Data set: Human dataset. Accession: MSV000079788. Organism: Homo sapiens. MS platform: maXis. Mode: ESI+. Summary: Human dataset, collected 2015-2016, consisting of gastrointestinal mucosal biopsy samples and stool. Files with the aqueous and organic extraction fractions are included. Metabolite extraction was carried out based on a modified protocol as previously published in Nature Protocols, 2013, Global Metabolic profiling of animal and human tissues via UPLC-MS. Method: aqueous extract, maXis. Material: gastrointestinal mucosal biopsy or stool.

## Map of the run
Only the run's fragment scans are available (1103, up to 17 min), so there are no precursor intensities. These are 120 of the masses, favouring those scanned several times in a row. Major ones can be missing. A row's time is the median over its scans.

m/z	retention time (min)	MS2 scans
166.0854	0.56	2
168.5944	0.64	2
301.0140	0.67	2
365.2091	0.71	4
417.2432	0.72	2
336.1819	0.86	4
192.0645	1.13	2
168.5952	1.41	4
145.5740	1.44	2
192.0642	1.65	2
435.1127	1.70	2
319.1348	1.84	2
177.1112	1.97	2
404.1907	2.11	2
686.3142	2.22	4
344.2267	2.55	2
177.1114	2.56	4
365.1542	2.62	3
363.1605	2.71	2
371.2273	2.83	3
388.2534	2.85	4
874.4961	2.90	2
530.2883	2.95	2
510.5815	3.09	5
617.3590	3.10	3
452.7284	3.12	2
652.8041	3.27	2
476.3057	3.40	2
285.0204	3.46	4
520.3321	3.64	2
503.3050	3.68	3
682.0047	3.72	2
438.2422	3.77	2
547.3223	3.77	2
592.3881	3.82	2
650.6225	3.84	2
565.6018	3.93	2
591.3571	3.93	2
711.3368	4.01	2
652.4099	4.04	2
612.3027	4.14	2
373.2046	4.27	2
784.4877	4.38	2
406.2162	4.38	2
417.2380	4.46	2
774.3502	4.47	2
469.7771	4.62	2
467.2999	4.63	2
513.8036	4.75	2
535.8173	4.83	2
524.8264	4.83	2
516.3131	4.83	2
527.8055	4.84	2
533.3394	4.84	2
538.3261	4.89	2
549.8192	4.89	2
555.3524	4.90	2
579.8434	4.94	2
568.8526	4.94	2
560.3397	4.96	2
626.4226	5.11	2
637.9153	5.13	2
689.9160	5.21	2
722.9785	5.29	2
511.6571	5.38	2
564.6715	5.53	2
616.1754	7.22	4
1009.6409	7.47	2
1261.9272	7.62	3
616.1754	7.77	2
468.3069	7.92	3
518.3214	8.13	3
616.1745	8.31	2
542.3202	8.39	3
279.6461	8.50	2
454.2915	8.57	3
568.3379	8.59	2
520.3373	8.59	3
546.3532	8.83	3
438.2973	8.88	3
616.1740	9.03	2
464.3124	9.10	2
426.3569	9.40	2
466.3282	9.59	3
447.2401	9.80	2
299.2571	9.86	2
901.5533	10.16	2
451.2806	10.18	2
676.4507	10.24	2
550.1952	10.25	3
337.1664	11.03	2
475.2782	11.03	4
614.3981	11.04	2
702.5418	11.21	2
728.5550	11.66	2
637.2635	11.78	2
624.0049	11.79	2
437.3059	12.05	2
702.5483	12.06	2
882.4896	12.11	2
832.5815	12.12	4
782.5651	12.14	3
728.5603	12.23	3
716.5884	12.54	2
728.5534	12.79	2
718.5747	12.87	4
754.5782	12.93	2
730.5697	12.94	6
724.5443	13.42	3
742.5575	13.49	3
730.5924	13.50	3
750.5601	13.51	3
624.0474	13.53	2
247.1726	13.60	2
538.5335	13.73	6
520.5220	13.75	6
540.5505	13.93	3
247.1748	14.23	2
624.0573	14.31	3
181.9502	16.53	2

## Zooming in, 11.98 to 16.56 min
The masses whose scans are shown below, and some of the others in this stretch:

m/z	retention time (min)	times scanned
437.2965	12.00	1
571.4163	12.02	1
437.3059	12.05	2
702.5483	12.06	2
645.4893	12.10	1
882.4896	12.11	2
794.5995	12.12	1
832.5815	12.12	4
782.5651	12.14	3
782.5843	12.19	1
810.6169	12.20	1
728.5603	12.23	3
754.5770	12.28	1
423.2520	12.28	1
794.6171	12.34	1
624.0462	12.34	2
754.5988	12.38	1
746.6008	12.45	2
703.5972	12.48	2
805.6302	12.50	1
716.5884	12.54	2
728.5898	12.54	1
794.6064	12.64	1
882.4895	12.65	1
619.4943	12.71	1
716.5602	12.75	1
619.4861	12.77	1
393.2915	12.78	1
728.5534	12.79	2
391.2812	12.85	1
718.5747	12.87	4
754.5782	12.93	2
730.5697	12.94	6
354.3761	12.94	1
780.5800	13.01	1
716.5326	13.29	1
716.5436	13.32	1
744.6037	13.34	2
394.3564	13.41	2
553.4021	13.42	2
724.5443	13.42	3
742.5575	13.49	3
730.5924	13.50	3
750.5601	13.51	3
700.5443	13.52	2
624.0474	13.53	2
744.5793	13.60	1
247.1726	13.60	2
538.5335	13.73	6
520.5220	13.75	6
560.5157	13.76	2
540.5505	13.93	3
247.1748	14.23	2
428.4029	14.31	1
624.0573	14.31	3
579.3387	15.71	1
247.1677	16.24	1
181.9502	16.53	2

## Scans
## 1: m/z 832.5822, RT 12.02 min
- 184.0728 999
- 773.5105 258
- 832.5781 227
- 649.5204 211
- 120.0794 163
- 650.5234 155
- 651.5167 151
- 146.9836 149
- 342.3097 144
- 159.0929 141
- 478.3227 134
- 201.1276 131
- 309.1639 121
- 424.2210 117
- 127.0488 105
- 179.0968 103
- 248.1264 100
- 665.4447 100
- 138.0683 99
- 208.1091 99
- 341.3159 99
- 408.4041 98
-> Likely formula C48H82NO8P ([M+H]+, ion C48H83NO8P+). Estimated probability 0.76.
Fragment ions: 120.0794 = C8H10N+ | 146.9836 = C4H4O4P+ | 184.0728 = C5H15NO4P+ | 201.1276 = C14H17O+ | 208.1091 = C8H19NO3P+ | 248.1264 = C14H18NO3+ | 309.1639 = C24H21+ | 773.5105 = C45H74O8P+ (C3H9N lost) | 832.5781 = C48H83NO8P+ precursor

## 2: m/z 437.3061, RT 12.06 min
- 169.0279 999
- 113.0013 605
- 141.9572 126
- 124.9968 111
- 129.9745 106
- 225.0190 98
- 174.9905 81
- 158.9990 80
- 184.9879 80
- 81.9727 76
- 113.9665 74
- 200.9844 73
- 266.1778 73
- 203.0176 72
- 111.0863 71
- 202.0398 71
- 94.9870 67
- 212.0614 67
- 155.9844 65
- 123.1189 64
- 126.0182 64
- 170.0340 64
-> By mass alone: 126.0182 C5H4NO3+.

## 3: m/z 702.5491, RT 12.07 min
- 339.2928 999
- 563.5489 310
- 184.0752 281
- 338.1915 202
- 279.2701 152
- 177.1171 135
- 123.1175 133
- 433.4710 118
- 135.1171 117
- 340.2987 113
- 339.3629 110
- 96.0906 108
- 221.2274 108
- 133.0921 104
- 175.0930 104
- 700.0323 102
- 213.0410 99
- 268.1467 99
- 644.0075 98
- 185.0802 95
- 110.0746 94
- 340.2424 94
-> By mass alone: 135.1171 C10H15+, 123.1175 C9H15+.

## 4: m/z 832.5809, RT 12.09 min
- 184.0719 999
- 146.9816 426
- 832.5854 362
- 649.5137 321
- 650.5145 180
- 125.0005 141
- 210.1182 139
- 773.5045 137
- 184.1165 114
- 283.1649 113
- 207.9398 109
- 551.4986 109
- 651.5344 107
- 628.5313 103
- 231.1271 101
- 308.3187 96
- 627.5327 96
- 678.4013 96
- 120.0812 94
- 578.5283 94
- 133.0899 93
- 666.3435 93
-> Likely the lipid PC 40:7 (C48H82NO8P, [M+H]+). Estimated probability 0.76.
Fragment ions: 120.0812 = C8H10N+ | 125.0005 = C2H6O4P+ | 184.0719 = C5H15NO4P+ | 283.1649 = C12H28O5P+ | 551.4986 = C35H67O4+ | 627.5327 = C41H71O4+ | 628.5313 = C40H70NO4+ | 773.5045 = C45H74O8P+ (C3H9N lost) | 832.5854 = C48H83NO8P+ precursor

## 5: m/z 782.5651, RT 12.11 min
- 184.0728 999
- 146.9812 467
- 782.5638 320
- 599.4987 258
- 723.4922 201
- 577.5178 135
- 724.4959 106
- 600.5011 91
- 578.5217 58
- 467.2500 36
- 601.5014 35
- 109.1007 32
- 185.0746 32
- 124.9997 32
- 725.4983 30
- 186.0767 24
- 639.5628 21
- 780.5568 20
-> Composition C42H82NNaO8P+; not identified further. Estimated probability 0.97. Likely class: Glycerophospholipids.
Fragment ions: 146.9812 = C2H5NaO4P+ | 723.4922 = C39H73NaO8P+ (C3H9N lost)

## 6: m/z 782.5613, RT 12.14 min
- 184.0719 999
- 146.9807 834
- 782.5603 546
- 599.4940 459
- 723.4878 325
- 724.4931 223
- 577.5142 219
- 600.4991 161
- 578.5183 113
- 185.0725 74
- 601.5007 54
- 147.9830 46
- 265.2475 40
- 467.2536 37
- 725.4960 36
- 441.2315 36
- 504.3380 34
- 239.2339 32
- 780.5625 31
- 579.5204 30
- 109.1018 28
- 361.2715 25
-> Composition C42H82NNaO8P+; not identified further. Estimated probability 1.00. Likely class: Glycerophospholipids.
Fragment ions: 146.9807 = C2H5NaO4P+ | 265.2475 = C16H34NaO+ | 723.4878 = C39H73NaO8P+ (C3H9N lost) | 782.5603 = C42H82NNaO8P+ precursor

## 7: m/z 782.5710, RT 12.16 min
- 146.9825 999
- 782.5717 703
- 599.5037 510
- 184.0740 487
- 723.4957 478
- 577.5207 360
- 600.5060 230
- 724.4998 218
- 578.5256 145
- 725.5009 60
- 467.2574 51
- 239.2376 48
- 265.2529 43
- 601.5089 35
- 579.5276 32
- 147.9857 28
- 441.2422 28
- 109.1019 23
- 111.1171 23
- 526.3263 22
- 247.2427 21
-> Likely formula C42H82NO8P ([M+Na]+, ion C42H82NNaO8P+). Estimated probability 0.96. Likely class: Glycerophospholipids.
Fragment ions: 239.2376 = C16H31O+ | 265.2529 = C18H33O+ | 723.4957 = C39H73NaO8P+ (C3H9N lost) | 782.5717 = C42H82NNaO8P+ precursor

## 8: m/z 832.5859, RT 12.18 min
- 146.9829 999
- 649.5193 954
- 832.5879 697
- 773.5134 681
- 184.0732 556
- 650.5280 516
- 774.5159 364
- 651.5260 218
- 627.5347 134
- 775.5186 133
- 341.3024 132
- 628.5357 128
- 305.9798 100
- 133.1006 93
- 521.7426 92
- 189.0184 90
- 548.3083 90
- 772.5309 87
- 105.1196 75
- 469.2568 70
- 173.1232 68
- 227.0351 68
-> Tentative composition C46H84NNaO8P+. Estimated probability 0.61. Likely class: Glycerophospholipids.
Fragment ions: 133.1006 = C10H13+ | 146.9829 = C4H4O4P+ | 341.3024 = C21H41O3+ | 548.3083 = C28H48NNaO6P+ | 773.5134 = C43H75NaO8P+ (C3H9N lost) | 832.5879 = C46H84NNaO8P+ precursor

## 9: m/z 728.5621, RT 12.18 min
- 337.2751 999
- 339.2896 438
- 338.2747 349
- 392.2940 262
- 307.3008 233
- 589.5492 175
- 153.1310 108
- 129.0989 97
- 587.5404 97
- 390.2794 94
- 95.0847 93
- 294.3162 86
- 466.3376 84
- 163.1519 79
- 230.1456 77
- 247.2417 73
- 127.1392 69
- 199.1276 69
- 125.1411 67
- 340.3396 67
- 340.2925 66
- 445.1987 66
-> Likely formula C41H78NO7P ([M+H]+, ion C41H79NO7P+). Estimated probability 0.80. Likely class: Glycerophospholipids.
Fragment ions: 95.0847 = C7H11+ | 247.2417 = C18H31+ | 294.3162 = C20H40N+ | 307.3008 = C21H39O+ | 339.2896 = C21H39O3+ | 390.2794 = C27H36NO+ | 587.5404 = C39H71O3+

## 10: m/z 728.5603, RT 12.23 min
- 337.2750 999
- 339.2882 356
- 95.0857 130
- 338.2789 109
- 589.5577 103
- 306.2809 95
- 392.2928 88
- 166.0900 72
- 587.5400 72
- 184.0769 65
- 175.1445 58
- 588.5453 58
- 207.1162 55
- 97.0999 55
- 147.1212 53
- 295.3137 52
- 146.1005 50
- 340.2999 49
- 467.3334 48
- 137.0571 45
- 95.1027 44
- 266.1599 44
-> Composition C41H79NO7P+; not identified further. Estimated probability 0.96. Likely class: Glycerophospholipids.
Fragment ions: 95.0857 = C7H11+ | 97.0999 = C7H13+ | 207.1162 = C16H15+ | 306.2809 = C20H36NO+ | 339.2882 = C21H39O3+ | 340.2999 = C24H38N+ | 587.5400 = C39H71O3+ | 588.5453 = C35H75NO3P+ | 589.5577 = C39H73O3+

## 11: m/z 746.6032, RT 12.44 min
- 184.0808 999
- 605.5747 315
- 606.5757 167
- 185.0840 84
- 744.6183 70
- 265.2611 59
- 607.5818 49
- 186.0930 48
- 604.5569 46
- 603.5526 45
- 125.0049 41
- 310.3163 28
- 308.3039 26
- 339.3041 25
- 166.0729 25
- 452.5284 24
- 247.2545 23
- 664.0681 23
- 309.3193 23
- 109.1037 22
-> Tentative composition C42H85NO7P+. A better scan would help confirm this.

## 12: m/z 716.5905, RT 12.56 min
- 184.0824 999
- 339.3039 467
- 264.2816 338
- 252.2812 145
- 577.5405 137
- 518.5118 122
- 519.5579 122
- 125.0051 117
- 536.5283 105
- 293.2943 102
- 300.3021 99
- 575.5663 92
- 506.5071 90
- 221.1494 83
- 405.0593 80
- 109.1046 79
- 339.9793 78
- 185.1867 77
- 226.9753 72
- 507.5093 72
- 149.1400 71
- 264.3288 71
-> Neutral losses: C6H12O6 to 536.5283. By mass alone: 149.1400 C5H17N4O+.

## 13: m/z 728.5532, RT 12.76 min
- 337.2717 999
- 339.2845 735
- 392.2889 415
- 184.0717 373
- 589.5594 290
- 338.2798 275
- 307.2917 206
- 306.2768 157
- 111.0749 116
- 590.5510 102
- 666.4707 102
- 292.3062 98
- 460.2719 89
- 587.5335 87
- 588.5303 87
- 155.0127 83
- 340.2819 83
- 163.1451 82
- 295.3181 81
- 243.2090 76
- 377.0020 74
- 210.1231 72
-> Composition C41H79NO7P+; not identified further. Estimated probability 0.97. Likely class: Glycerophospholipids.
Fragment ions: 184.0717 = C5H15NO4P+ | 210.1231 = C8H21NO3P+ | 243.2090 = C18H27+ | 306.2768 = C20H36NO+ | 337.2717 = C21H37O3+ | 338.2798 = C17H41NO3P+ | 392.2889 = C20H43NO4P+ | 590.5510 = C38H72NO3+

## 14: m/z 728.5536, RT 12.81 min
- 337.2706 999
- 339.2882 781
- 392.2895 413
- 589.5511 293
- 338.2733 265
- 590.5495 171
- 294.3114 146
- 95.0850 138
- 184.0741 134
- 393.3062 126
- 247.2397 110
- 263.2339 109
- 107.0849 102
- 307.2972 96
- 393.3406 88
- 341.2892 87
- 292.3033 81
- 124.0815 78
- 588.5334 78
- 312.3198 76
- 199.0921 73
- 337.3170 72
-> Composition C41H79NO7P+; not identified further. Estimated probability 0.98. Likely class: Glycerophospholipids.
Fragment ions: 95.0850 = C7H11+ | 107.0849 = C8H11+ | 247.2397 = C18H31+ | 263.2339 = C18H31O+ | 307.2972 = C21H39O+ | 337.2706 = C21H37O3+ | 339.2882 = C21H39O3+ | 392.2895 = C20H43NO4P+ | 588.5334 = C38H70NO3+ | 589.5511 = C39H73O3+ | 590.5495 = C38H72NO3+

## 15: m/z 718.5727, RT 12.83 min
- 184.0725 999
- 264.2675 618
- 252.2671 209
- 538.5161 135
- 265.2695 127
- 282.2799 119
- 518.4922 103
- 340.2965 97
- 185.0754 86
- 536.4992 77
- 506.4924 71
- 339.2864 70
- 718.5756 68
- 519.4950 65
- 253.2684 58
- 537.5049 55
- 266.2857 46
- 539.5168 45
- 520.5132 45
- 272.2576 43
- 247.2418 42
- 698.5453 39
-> [M+H]+ of PC O-32:1, C40H80NO7P (rule-based lipid annotation).
Fragment ions: 184.0725 = C5H15NO4P+ | 247.2418 = C18H31+ | 252.2671 = C17H34N+ | 264.2675 = C18H34N+ | 266.2857 = C18H36N+ | 272.2576 = C16H34NO2+ | 282.2799 = C18H36NO+ | 339.2864 = C21H39O3+ | 506.4924 = C33H64NO2+ | 518.4922 = C34H64NO2+ | 519.4950 = C38H63+ | 536.4992 = C34H66NO3+ | 537.5049 = C38H65O+ | 538.5161 = C34H68NO3+ | 718.5756 = C40H81NO7P+ precursor

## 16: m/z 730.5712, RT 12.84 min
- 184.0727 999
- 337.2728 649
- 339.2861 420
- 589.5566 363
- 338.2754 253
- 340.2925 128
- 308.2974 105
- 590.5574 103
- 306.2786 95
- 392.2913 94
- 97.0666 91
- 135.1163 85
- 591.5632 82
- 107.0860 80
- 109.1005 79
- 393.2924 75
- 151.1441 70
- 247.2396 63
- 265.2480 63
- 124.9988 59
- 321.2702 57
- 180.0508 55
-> Composition C41H81NO7P+; not identified further. Estimated probability 1.00. Likely class: Glycerophospholipids.
Fragment ions: 107.0860 = C8H11+ | 109.1005 = C8H13+ | 124.9988 = C2H6O4P+ | 135.1163 = C10H15+ | 184.0727 = C5H15NO4P+ | 247.2396 = C18H31+ | 306.2786 = C20H36NO+ | 337.2728 = C21H37O3+ | 339.2861 = C21H39O3+ | 589.5566 = C39H73O3+

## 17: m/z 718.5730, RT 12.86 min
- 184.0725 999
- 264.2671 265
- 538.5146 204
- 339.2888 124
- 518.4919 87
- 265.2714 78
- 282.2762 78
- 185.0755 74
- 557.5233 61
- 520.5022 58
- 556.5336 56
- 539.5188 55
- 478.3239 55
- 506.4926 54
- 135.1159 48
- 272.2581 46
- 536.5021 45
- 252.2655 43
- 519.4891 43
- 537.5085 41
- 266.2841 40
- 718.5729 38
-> [M+H]+ of PC O-32:1, C40H80NO7P (rule-based lipid annotation).
Fragment ions: 135.1159 = C10H15+ | 184.0725 = C5H15NO4P+ | 264.2671 = C18H34N+ | 266.2841 = C18H36N+ | 272.2581 = C16H34NO2+ | 282.2762 = C18H36NO+ | 339.2888 = C21H39O3+ | 478.3239 = C24H49NO6P+ | 506.4926 = C33H64NO2+ | 518.4919 = C34H64NO2+ | 536.5021 = C34H66NO3+ | 538.5146 = C34H68NO3+ | 718.5729 = C40H81NO7P+ precursor

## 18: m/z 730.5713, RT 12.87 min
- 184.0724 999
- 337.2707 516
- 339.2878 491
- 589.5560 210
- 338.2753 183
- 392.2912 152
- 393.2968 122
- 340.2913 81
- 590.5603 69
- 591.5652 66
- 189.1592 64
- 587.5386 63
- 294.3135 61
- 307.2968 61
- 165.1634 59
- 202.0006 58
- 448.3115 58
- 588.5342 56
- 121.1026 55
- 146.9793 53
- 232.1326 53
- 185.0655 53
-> Composition C41H81NO7P+; not identified further. Estimated probability 1.00. Likely class: Glycerophospholipids.
Fragment ions: 165.1634 = C12H21+ | 184.0724 = C5H15NO4P+ | 232.1326 = C14H18NO2+ | 294.3135 = C20H40N+ | 307.2968 = C21H39O+ | 337.2707 = C21H37O3+ | 339.2878 = C21H39O3+ | 393.2968 = C24H41O4+ | 587.5386 = C39H71O3+ | 588.5342 = C38H70NO3+ | 589.5560 = C39H73O3+

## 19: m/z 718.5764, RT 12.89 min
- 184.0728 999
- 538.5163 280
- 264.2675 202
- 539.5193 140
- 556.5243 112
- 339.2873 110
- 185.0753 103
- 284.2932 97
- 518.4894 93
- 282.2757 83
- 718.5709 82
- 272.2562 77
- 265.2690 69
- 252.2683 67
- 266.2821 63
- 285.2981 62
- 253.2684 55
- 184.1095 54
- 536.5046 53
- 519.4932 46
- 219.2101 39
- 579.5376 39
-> ether phosphatidylcholine; PC O-32:1; C40H80NO7P; [M+H]+. Sum composition; the individual chains are not resolved.
Fragment ions: 184.0728 = C5H15NO4P+ | 184.1095 = C6H19NO3P+ | 252.2683 = C17H34N+ | 264.2675 = C18H34N+ | 266.2821 = C18H36N+ | 272.2562 = C16H34NO2+ | 284.2932 = C18H38NO+ | 339.2873 = C21H39O3+ | 518.4894 = C34H64NO2+ | 536.5046 = C34H66NO3+ | 538.5163 = C34H68NO3+ | 718.5709 = C40H81NO7P+ precursor

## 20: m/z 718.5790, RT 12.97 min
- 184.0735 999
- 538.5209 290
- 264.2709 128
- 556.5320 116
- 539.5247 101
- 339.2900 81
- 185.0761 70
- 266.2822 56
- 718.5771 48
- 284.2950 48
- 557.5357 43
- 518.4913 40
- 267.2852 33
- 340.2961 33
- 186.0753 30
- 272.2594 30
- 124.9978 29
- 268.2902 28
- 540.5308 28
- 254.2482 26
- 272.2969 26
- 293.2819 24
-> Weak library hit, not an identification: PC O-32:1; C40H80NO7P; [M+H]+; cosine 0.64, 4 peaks. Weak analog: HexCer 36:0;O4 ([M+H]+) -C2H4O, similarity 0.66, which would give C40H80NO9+.

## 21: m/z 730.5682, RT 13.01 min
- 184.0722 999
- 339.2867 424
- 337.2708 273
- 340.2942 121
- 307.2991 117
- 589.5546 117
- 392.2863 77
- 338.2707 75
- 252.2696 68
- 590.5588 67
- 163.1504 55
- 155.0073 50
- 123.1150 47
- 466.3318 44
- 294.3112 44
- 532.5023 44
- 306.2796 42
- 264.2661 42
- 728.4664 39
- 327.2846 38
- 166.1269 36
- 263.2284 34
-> Composition C41H81NO7P+; not identified further. Estimated probability 1.00. Likely class: Glycerophospholipids.
Fragment ions: 184.0722 = C5H15NO4P+ | 252.2696 = C17H34N+ | 264.2661 = C18H34N+ | 306.2796 = C20H36NO+ | 307.2991 = C21H39O+ | 337.2708 = C21H37O3+ | 338.2707 = C20H36NO3+ | 339.2867 = C21H39O3+ | 466.3318 = C23H49NO6P+ | 589.5546 = C39H73O3+ | 590.5588 = C35H77NO3P+

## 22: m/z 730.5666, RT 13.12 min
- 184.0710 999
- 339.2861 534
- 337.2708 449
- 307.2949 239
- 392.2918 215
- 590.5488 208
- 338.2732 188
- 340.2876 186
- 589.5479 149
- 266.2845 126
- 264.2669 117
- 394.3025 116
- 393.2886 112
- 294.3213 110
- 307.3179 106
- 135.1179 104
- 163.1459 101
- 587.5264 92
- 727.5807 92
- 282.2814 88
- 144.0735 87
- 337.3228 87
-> Composition C41H81NO7P+; not identified further. Estimated probability 0.98. Likely class: Glycerophospholipids. A better scan would help confirm this.
Fragment ions: 264.2669 = C18H34N+ | 266.2845 = C18H36N+ | 337.2708 = C21H37O3+ | 339.2861 = C21H39O3+ | 590.5488 = C38H72NO3+

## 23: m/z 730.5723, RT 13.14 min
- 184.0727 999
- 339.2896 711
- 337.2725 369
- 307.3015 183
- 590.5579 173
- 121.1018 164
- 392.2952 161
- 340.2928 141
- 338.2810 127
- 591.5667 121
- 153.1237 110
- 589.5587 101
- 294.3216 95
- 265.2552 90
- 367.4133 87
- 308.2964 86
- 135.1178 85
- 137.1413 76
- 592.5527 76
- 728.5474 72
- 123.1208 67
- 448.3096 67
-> Composition C41H81NO7P+; not identified further. Estimated probability 1.00. Likely class: Glycerophospholipids.
Fragment ions: 121.1018 = C9H13+ | 135.1178 = C10H15+ | 184.0727 = C5H15NO4P+ | 308.2964 = C20H38NO+ | 337.2725 = C21H37O3+ | 339.2896 = C21H39O3+ | 392.2952 = C27H38NO+ | 589.5587 = C39H73O3+ | 590.5579 = C35H77NO3P+ | 591.5667 = C39H75O3+

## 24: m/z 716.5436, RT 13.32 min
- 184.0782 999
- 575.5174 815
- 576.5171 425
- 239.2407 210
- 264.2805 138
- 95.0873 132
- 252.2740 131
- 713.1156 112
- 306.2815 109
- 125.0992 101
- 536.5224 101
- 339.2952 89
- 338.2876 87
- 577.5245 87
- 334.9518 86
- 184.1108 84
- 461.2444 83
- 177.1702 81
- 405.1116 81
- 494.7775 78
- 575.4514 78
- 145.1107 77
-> Tentative composition C43H74NO7+. Much of the strong signal is not assigned to this ion.

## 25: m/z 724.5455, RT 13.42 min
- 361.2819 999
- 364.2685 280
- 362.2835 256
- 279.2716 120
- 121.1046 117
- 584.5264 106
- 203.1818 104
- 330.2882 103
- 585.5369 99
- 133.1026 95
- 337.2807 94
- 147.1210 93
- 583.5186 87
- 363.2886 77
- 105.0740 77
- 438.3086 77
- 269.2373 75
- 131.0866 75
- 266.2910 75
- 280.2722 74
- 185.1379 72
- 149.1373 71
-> Tentative composition C49H74NOS+. This ion alone may not settle the call.

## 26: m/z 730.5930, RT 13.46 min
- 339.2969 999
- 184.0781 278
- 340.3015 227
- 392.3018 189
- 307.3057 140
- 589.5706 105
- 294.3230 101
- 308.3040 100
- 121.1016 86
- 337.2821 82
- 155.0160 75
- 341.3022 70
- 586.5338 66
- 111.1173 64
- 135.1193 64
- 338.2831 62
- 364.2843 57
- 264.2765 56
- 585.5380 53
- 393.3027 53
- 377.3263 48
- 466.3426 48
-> Neutral losses: C2H8NO4P to 589.5706. By mass alone: 121.1016 C9H13+, 111.1173 C8H15+.

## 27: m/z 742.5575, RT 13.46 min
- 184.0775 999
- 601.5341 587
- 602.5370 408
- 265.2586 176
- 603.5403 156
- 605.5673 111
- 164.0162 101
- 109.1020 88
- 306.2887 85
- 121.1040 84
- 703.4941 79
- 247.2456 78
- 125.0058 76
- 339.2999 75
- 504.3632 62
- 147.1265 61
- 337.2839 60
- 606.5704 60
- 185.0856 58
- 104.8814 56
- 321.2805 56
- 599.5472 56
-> Tentative composition C49H76NO2S+. A better scan would help confirm this. Estimated probability 0.75.
Fragment ions: 109.1020 = C8H13+ | 125.0058 = C6H5OS+ | 164.0162 = C8H6NOS+ | 184.0775 = C9H14NOS+ | 321.2805 = C21H37O2+ | 504.3632 = C34H50NS+ | 605.5673 = C43H73O+

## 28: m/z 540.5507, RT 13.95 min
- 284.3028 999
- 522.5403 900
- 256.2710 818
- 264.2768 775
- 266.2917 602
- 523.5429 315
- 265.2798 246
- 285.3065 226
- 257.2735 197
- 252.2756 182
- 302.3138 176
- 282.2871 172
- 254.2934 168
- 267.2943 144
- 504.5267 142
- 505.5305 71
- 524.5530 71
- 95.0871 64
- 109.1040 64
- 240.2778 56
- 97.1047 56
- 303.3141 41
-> Neutral losses: H2O to 522.5403, 2 H2O to 504.5267.

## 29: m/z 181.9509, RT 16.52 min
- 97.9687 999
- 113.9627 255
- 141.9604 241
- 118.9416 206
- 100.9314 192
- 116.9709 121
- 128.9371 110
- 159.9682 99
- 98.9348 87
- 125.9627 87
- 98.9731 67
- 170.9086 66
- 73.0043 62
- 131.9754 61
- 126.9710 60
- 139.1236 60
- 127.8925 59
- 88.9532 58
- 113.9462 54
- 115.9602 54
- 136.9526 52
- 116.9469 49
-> Reads as inorganic or metal-containing ion. Estimated probability 0.80.

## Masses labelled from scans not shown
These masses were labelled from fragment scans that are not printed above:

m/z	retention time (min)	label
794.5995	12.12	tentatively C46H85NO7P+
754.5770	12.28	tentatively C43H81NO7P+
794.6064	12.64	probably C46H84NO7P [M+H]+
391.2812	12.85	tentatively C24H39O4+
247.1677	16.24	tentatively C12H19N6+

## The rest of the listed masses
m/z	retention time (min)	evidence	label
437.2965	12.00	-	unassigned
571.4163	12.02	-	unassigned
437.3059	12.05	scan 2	unassigned
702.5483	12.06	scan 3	unassigned
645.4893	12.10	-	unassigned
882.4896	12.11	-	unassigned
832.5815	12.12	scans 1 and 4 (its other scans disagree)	likely PC 40:7, C48H82NO8P [M+H]+
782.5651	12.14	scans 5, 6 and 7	probably C42H82NO8P [M+Na]+
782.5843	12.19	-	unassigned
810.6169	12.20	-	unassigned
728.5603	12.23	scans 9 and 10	probably C41H78NO7P [M+H]+
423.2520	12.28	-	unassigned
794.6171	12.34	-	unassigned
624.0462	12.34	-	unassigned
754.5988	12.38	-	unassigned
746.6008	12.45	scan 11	tentatively C42H85NO7P+
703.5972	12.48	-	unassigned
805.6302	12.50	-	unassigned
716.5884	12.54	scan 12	unassigned
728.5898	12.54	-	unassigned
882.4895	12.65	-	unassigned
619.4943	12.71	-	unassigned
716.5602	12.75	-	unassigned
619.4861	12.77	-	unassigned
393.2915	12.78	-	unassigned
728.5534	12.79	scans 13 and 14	C41H79NO7P+
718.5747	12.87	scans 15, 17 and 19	PC O-32:1, C40H80NO7P [M+H]+
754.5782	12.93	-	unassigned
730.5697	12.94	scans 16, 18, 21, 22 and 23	C41H81NO7P+
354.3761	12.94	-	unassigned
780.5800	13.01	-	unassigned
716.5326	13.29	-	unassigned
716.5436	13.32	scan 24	tentatively C43H74NO7+ (the spectrum may be mixed)
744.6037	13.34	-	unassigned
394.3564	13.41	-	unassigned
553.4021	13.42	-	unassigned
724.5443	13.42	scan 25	tentatively C49H74NOS+
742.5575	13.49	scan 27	tentatively C49H76NO2S+
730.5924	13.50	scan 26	unassigned
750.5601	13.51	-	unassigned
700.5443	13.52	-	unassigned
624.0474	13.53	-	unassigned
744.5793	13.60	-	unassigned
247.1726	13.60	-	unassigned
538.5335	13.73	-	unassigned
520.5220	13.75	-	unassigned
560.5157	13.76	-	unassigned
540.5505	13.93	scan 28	unassigned
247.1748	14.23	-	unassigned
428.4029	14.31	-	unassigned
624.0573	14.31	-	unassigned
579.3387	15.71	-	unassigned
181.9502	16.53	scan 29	probably an inorganic or metal-containing ion